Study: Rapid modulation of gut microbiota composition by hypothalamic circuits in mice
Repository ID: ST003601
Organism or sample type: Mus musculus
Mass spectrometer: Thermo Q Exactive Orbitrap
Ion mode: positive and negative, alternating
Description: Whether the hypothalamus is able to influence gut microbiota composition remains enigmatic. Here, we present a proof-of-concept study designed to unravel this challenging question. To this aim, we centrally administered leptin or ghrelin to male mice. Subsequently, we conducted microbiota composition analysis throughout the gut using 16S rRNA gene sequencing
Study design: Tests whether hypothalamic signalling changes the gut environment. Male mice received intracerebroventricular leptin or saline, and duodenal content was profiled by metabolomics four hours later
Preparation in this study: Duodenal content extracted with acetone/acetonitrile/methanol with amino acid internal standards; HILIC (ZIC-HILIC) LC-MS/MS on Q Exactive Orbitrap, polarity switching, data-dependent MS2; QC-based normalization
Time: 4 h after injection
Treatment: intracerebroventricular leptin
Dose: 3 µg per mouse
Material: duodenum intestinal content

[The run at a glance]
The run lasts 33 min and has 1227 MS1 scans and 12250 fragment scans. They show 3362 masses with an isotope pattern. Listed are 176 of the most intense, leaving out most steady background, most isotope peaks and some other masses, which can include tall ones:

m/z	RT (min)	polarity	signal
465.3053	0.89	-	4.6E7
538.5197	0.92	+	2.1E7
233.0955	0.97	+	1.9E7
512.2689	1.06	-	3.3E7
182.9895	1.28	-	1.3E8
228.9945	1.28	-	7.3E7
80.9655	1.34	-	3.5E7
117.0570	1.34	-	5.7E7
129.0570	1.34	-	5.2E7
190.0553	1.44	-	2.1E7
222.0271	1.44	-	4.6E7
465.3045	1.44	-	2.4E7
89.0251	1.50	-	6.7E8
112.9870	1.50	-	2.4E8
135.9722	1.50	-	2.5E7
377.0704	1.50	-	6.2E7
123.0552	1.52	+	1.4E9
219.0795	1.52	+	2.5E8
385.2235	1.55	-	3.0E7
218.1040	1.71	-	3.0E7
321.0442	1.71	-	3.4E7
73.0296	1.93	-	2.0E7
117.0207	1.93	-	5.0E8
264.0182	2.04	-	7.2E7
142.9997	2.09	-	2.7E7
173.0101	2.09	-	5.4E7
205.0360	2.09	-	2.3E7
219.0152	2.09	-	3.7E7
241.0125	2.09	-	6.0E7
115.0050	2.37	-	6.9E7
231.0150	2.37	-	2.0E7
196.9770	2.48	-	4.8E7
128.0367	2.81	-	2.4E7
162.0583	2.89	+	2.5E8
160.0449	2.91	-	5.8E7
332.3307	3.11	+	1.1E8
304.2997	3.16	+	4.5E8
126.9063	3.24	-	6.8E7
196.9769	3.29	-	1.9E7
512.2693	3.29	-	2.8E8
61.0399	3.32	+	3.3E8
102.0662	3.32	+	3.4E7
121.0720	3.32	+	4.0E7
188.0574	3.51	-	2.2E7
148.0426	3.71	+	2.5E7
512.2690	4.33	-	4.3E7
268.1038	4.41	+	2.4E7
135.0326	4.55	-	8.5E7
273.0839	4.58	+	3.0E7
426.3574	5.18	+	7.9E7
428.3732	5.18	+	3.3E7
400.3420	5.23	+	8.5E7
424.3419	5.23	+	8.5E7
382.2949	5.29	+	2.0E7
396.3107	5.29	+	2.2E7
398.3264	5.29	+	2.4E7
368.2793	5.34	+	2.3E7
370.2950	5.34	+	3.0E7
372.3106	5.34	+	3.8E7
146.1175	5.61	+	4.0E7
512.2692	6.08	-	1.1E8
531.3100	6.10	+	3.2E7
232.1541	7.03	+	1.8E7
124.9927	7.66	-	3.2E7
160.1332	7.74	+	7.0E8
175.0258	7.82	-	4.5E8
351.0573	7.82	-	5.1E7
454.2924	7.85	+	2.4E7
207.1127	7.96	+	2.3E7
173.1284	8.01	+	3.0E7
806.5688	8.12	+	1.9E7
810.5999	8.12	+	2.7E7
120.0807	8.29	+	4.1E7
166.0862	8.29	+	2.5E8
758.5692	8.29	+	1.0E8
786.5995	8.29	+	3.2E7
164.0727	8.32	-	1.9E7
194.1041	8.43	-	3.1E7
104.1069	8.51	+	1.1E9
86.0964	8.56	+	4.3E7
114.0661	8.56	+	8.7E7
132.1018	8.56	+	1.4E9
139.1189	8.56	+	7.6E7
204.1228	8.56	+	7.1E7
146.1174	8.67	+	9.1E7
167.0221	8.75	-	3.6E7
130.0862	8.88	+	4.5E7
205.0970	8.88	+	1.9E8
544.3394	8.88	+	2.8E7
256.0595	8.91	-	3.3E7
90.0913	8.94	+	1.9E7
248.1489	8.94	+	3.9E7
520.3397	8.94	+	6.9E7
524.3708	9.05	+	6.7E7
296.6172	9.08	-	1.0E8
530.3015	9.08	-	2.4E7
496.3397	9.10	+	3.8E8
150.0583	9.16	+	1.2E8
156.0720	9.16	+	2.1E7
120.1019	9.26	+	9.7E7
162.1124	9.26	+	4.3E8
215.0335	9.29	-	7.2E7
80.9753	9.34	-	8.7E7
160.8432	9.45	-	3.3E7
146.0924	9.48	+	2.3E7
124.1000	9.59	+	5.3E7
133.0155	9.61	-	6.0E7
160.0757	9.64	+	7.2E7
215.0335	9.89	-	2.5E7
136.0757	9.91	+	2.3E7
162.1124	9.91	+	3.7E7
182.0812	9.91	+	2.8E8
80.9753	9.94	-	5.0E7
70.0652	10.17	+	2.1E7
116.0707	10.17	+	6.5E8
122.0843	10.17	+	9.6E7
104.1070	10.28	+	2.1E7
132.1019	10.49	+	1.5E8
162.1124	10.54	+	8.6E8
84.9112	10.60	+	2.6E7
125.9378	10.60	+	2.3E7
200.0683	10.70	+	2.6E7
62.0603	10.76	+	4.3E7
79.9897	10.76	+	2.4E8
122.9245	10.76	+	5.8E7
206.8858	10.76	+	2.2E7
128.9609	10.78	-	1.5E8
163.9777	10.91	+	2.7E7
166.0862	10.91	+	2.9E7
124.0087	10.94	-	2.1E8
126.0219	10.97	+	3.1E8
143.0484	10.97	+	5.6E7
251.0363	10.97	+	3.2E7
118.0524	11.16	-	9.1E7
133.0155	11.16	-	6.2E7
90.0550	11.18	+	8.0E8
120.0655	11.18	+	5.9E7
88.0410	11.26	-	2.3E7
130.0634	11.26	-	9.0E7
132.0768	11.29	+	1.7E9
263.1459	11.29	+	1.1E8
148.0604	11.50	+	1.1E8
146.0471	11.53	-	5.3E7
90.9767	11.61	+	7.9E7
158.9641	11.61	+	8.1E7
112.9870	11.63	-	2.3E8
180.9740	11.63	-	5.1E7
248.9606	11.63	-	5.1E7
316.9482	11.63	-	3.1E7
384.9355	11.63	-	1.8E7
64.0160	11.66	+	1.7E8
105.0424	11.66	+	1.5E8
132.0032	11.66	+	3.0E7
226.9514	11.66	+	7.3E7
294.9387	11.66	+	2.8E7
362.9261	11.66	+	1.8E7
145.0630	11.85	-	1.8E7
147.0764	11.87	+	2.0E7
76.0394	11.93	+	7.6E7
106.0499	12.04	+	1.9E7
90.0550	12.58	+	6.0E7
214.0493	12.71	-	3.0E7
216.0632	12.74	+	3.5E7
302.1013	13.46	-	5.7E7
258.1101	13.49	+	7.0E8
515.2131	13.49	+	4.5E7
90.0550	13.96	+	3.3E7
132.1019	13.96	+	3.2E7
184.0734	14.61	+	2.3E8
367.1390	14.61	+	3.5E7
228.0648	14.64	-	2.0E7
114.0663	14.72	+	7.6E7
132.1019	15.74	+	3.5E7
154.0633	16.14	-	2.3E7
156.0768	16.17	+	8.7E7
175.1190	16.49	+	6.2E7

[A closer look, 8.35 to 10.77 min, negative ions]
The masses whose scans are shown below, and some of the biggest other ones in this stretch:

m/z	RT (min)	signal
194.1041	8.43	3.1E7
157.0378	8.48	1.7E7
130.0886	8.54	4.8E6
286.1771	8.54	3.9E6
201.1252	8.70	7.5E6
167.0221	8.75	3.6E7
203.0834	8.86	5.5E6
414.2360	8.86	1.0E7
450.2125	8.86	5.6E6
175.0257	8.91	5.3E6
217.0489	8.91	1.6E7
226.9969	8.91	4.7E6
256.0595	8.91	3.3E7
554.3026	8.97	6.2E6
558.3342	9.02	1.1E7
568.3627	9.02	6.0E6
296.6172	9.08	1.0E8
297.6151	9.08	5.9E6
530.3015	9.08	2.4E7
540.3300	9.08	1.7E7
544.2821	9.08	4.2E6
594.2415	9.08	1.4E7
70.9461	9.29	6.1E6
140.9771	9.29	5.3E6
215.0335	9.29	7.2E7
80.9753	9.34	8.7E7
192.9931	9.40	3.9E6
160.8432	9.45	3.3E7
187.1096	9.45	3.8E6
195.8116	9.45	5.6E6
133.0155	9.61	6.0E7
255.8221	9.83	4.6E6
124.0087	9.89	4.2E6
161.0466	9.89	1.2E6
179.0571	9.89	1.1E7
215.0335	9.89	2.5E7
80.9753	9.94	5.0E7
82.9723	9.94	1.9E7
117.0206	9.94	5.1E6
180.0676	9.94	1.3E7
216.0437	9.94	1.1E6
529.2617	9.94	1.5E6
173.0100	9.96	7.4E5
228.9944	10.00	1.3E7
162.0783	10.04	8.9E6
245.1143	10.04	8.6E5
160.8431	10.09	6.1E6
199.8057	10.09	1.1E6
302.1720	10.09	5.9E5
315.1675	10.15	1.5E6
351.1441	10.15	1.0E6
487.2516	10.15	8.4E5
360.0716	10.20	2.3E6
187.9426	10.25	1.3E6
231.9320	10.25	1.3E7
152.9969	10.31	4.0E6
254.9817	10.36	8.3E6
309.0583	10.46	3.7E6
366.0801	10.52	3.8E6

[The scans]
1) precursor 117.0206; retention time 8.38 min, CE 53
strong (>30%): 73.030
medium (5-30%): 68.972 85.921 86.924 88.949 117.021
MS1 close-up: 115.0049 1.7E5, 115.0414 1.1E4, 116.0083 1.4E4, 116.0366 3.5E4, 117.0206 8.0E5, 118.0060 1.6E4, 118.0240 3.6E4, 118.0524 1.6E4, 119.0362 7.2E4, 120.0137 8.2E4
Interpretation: Tentative composition C5HN4-. Another ion of the same compound would help confirm this.

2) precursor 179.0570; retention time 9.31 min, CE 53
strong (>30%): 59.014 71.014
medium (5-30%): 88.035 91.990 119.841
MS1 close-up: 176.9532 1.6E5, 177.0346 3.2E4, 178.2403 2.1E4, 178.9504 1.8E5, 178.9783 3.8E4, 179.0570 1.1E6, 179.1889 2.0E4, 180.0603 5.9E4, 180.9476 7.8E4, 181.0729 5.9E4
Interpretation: Fragments with one fitting formula: 71.014 C3H3O2-, 59.014 C2H3O2-. Tentative formulas, best first: C7H7N4O2-, score 0.28. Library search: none.

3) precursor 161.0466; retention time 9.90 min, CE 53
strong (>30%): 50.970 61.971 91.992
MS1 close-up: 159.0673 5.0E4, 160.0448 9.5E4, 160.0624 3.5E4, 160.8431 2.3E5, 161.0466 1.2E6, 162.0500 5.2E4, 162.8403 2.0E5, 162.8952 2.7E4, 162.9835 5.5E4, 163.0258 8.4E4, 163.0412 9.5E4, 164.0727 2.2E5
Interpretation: Tentative composition C7H5N4O-. Another ion of the same compound would help confirm this.

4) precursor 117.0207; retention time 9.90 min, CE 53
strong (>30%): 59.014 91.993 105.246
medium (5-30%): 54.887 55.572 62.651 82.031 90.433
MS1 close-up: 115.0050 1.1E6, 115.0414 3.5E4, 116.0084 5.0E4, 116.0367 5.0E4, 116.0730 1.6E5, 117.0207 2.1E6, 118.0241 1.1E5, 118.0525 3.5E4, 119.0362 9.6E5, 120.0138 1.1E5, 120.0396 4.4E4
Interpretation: Tentative composition C5HN4-. Another ion of the same compound would help confirm this. Much of the strong signal is not assigned to this ion.

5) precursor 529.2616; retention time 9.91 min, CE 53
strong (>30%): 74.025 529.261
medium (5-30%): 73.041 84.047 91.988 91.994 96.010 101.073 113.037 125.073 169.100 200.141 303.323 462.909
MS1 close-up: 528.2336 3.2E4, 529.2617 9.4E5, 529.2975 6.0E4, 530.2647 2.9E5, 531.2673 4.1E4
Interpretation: Fragments with one fitting formula: 74.025 C2H4NO2-, 73.041 C2H5N2O-. Formula: undetermined. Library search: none.

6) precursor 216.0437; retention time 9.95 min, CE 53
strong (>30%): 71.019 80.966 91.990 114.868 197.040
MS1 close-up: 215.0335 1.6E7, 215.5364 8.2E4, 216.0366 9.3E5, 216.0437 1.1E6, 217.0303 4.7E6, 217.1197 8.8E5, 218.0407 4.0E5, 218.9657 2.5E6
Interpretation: Tentative composition C9H11ClNO3-. Another ion of the same compound would help confirm this. Much of the strong signal is not assigned to this ion.

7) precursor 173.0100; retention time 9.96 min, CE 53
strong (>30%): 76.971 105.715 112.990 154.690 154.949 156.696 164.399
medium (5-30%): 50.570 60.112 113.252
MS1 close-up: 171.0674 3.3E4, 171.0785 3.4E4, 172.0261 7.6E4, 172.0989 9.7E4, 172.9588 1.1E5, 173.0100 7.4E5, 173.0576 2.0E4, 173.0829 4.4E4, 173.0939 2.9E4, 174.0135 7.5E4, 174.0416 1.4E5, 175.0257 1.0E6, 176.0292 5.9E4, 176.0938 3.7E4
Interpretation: Likely inorganic or metal-containing ion. (p = 0.80)

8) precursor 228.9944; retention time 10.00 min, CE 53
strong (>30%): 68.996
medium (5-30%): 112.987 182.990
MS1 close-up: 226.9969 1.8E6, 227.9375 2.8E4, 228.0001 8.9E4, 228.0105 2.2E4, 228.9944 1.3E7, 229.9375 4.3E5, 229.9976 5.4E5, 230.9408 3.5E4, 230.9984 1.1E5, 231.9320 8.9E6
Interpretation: Tentative composition C4H3F6O4-. (p = 0.84).
Assigned peaks:
182.990: C3HF6O2- (loss of CH2O2)
68.996: CF3-

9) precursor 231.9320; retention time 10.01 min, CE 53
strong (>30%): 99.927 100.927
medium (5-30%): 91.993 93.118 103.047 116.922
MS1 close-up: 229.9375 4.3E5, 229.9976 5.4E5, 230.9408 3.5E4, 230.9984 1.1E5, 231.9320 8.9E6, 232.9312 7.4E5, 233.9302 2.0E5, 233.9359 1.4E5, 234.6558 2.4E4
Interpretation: Likely inorganic or metal-containing ion. (p = 0.80)

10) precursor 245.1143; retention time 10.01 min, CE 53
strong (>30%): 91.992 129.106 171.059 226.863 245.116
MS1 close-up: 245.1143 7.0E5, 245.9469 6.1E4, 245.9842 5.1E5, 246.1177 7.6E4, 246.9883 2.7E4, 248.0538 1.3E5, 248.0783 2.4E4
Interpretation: Ion formula C10H17N2O5-; adduct and structure open. This scan alone may not settle the call.

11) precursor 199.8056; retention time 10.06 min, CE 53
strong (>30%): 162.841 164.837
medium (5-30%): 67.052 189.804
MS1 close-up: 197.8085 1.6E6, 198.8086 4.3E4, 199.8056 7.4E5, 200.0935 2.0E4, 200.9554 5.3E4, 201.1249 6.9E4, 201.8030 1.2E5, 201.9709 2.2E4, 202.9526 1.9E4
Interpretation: Likely inorganic or metal-containing ion. (p = 0.80)

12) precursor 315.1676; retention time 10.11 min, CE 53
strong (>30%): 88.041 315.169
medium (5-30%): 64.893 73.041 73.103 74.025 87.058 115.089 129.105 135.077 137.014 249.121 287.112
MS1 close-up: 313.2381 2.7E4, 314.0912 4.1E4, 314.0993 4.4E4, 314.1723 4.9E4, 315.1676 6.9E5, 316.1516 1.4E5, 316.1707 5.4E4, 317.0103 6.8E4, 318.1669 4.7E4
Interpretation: Likely formula C13H24N4O5 ([M-H]-, ion C13H23N4O5-). This scan alone may not settle the call. (p = 0.78).
Assigned peaks:
315.169: C13H23N4O5- (precursor)
249.121: C8H17N4O5- (loss of C5H6)
135.077: C4H11N2O3-
88.041: C3H6NO2-
74.025: C2H4NO2-
73.103: C5H13-
73.041: C2H5N2O-

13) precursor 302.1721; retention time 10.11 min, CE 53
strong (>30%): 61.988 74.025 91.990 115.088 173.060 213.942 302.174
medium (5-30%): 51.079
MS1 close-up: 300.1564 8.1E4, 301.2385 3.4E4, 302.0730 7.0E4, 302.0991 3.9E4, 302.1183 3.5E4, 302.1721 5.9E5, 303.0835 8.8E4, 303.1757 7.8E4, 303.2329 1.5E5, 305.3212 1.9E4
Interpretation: Fragments with one fitting formula: 115.088 C5H11N2O-, 74.025 C2H4NO2-. Formula: undetermined. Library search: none.

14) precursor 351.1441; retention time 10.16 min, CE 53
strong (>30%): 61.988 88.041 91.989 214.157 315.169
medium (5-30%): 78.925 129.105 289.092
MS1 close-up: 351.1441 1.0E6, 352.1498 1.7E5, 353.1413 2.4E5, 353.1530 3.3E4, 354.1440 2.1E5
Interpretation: Appears at about the same time as scan 12, and the two masses fit one molecule, C13H24N4O5, as [M-H]- there and [M+Cl]- here. That would make the ion C13H24ClN4O5-.
Assigned peaks:
214.157: C10H20N3O2-
88.041: C3H6NO2-

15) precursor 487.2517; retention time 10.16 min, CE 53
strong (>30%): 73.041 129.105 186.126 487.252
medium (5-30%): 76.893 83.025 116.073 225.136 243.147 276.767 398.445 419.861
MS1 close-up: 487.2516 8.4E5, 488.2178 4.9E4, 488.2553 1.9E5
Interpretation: Fragments with one fitting formula: 83.025 C3H3N2O-, 73.041 C2H5N2O-. Formula: undetermined. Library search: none.

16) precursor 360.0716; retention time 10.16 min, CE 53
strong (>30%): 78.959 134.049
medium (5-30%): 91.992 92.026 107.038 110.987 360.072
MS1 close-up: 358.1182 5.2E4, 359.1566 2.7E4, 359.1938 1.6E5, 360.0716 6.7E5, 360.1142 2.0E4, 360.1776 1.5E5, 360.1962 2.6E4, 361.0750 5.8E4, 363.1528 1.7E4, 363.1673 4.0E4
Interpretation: Tentatively COP(=O)(O)OCC1OC(n2cnc3c(N)ncnc32)C(O)C1O (C11H16N5O7P, [M-H]-). (p = 0.68). Class: Purine nucleotides.
Assigned peaks:
360.072: C11H15N5O7P- (precursor)
78.959: O3P-
Candidates for C11H16N5O7P [M-H]-, with the chance of each:
COP(=O)(O)OCC1OC(n2cnc3c(N)ncnc32)C(O)C1O 0.68
COP(=O)(O)OC1C(CO)OC(n2cnc3c(N)ncnc32)C1O 0.07
2'-O-methyladenosine 5'-monophosphate, COC1C(O)C(COP(=O)(O)O)OC1n1cnc2c(N)ncnc21 0.03
other 0.22

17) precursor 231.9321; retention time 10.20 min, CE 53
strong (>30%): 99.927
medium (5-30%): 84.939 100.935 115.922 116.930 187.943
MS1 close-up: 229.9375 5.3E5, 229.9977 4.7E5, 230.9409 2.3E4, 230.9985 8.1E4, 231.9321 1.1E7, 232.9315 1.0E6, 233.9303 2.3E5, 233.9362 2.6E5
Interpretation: Likely inorganic or metal-containing ion. (p = 0.80)

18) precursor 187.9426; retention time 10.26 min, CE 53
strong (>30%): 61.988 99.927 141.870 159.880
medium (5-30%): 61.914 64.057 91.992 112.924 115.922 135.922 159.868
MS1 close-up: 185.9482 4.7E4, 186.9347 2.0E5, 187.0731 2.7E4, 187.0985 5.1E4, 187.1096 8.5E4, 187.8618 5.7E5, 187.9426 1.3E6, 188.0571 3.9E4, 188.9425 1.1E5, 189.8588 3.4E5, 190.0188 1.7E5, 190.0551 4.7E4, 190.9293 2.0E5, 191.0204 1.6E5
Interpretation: Likely inorganic or metal-containing ion. (p = 0.80)

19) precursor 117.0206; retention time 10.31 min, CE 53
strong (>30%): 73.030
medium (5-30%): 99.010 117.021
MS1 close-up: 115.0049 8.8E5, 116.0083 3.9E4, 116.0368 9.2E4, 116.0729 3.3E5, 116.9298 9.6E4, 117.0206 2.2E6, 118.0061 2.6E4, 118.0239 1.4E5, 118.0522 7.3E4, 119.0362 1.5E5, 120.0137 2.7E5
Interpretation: Ion formula C5HN4-; adduct and structure open. Another ion of the same compound would help confirm this.

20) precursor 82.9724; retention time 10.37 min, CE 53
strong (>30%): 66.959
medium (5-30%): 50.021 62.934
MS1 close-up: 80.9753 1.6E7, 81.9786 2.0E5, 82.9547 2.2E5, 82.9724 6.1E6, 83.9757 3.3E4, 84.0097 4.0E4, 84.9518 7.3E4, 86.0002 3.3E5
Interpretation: Likely inorganic or metal-containing ion. This scan alone may not settle the call. (p = 0.78)

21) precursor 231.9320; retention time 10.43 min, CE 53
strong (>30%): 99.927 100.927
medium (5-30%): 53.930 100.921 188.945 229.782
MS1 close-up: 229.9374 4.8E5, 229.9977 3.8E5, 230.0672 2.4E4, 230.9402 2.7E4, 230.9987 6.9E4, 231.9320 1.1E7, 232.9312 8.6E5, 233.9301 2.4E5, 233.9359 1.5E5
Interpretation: Likely inorganic or metal-containing ion. (p = 0.65)

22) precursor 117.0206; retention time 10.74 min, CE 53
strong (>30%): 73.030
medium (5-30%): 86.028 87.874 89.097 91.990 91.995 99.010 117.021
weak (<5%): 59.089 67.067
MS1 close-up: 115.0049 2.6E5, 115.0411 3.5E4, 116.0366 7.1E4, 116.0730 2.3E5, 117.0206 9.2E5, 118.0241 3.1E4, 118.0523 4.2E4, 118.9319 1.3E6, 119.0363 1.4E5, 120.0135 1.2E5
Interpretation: Tentative composition C5HN4-. Another ion of the same compound would help confirm this.

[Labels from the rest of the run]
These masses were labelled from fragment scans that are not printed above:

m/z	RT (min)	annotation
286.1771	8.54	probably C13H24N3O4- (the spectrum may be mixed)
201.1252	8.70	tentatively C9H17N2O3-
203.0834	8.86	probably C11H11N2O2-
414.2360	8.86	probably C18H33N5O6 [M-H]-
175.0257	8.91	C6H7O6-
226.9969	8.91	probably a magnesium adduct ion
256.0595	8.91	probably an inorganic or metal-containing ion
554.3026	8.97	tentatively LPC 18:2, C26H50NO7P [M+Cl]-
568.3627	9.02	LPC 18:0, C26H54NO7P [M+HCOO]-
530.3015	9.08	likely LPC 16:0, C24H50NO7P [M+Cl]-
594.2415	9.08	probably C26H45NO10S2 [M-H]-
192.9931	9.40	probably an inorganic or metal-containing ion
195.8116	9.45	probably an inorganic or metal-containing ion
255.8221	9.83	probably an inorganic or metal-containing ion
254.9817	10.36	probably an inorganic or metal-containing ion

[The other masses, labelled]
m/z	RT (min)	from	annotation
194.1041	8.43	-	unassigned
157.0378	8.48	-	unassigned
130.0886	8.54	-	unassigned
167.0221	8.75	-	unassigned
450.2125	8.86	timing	probably [M+Cl]- of the molecule that gives 414.2360 (C18H33N5O6)
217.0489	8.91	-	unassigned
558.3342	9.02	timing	probably [M+Cl]- of the molecule that gives 568.3627 (LPC 18:0)
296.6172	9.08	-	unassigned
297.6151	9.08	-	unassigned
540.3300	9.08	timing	probably [M+HCOO]- of the molecule that gives 530.3015 (likely LPC 16:0)
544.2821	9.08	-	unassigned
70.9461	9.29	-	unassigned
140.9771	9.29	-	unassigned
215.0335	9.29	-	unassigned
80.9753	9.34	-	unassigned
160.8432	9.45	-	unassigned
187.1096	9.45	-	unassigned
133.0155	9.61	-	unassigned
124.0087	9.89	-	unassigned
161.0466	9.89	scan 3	tentatively C7H5N4O-
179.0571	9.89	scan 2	unassigned
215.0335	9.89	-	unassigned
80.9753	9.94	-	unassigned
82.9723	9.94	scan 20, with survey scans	probably an isotope peak of 80.9753
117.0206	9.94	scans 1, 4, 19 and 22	tentatively C5HN4-
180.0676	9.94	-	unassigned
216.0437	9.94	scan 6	tentatively C9H11ClNO3- (the spectrum may be mixed)
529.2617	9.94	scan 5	unassigned
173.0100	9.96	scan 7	probably an inorganic or metal-containing ion
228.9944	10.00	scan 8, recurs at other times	tentatively C4H3F6O4- (perhaps background, or a peak's tail)
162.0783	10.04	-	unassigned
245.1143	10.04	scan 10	probably C10H17N2O5-
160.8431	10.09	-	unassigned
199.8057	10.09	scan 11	probably an inorganic or metal-containing ion
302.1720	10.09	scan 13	unassigned
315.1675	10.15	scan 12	probably C13H24N4O5 [M-H]-
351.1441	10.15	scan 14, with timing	probably [M+Cl]- of the molecule that gives 315.1675 (C13H24N4O5)
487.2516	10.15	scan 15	unassigned
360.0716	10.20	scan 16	tentatively COP(=O)(O)OCC1OC(n2cnc3c(N)ncnc32)C(O)C1O, C11H16N5O7P [M-H]-
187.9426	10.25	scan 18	probably an inorganic or metal-containing ion
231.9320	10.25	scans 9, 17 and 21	probably an inorganic or metal-containing ion
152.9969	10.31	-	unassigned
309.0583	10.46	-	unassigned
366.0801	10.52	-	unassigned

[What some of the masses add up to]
- At 8.86 min, 2 masses probably come from one molecule, C18H33N5O6: 414.2360 [M-H]- and 450.2125 [M+Cl]-.
- At 9.02 min, 2 masses probably come from one molecule, LPC 18:0 (C26H54NO7P): 568.3627 [M+HCOO]- and 558.3342 [M+Cl]-.
- At 9.08 min, 2 masses probably come from one molecule, likely LPC 16:0 (C24H50NO7P): 530.3015 [M+Cl]- and 540.3300 [M+HCOO]-.
- At 10.15 min, 2 masses probably come from one molecule, C13H24N4O5: 315.1675 [M-H]- and 351.1441 [M+Cl]-.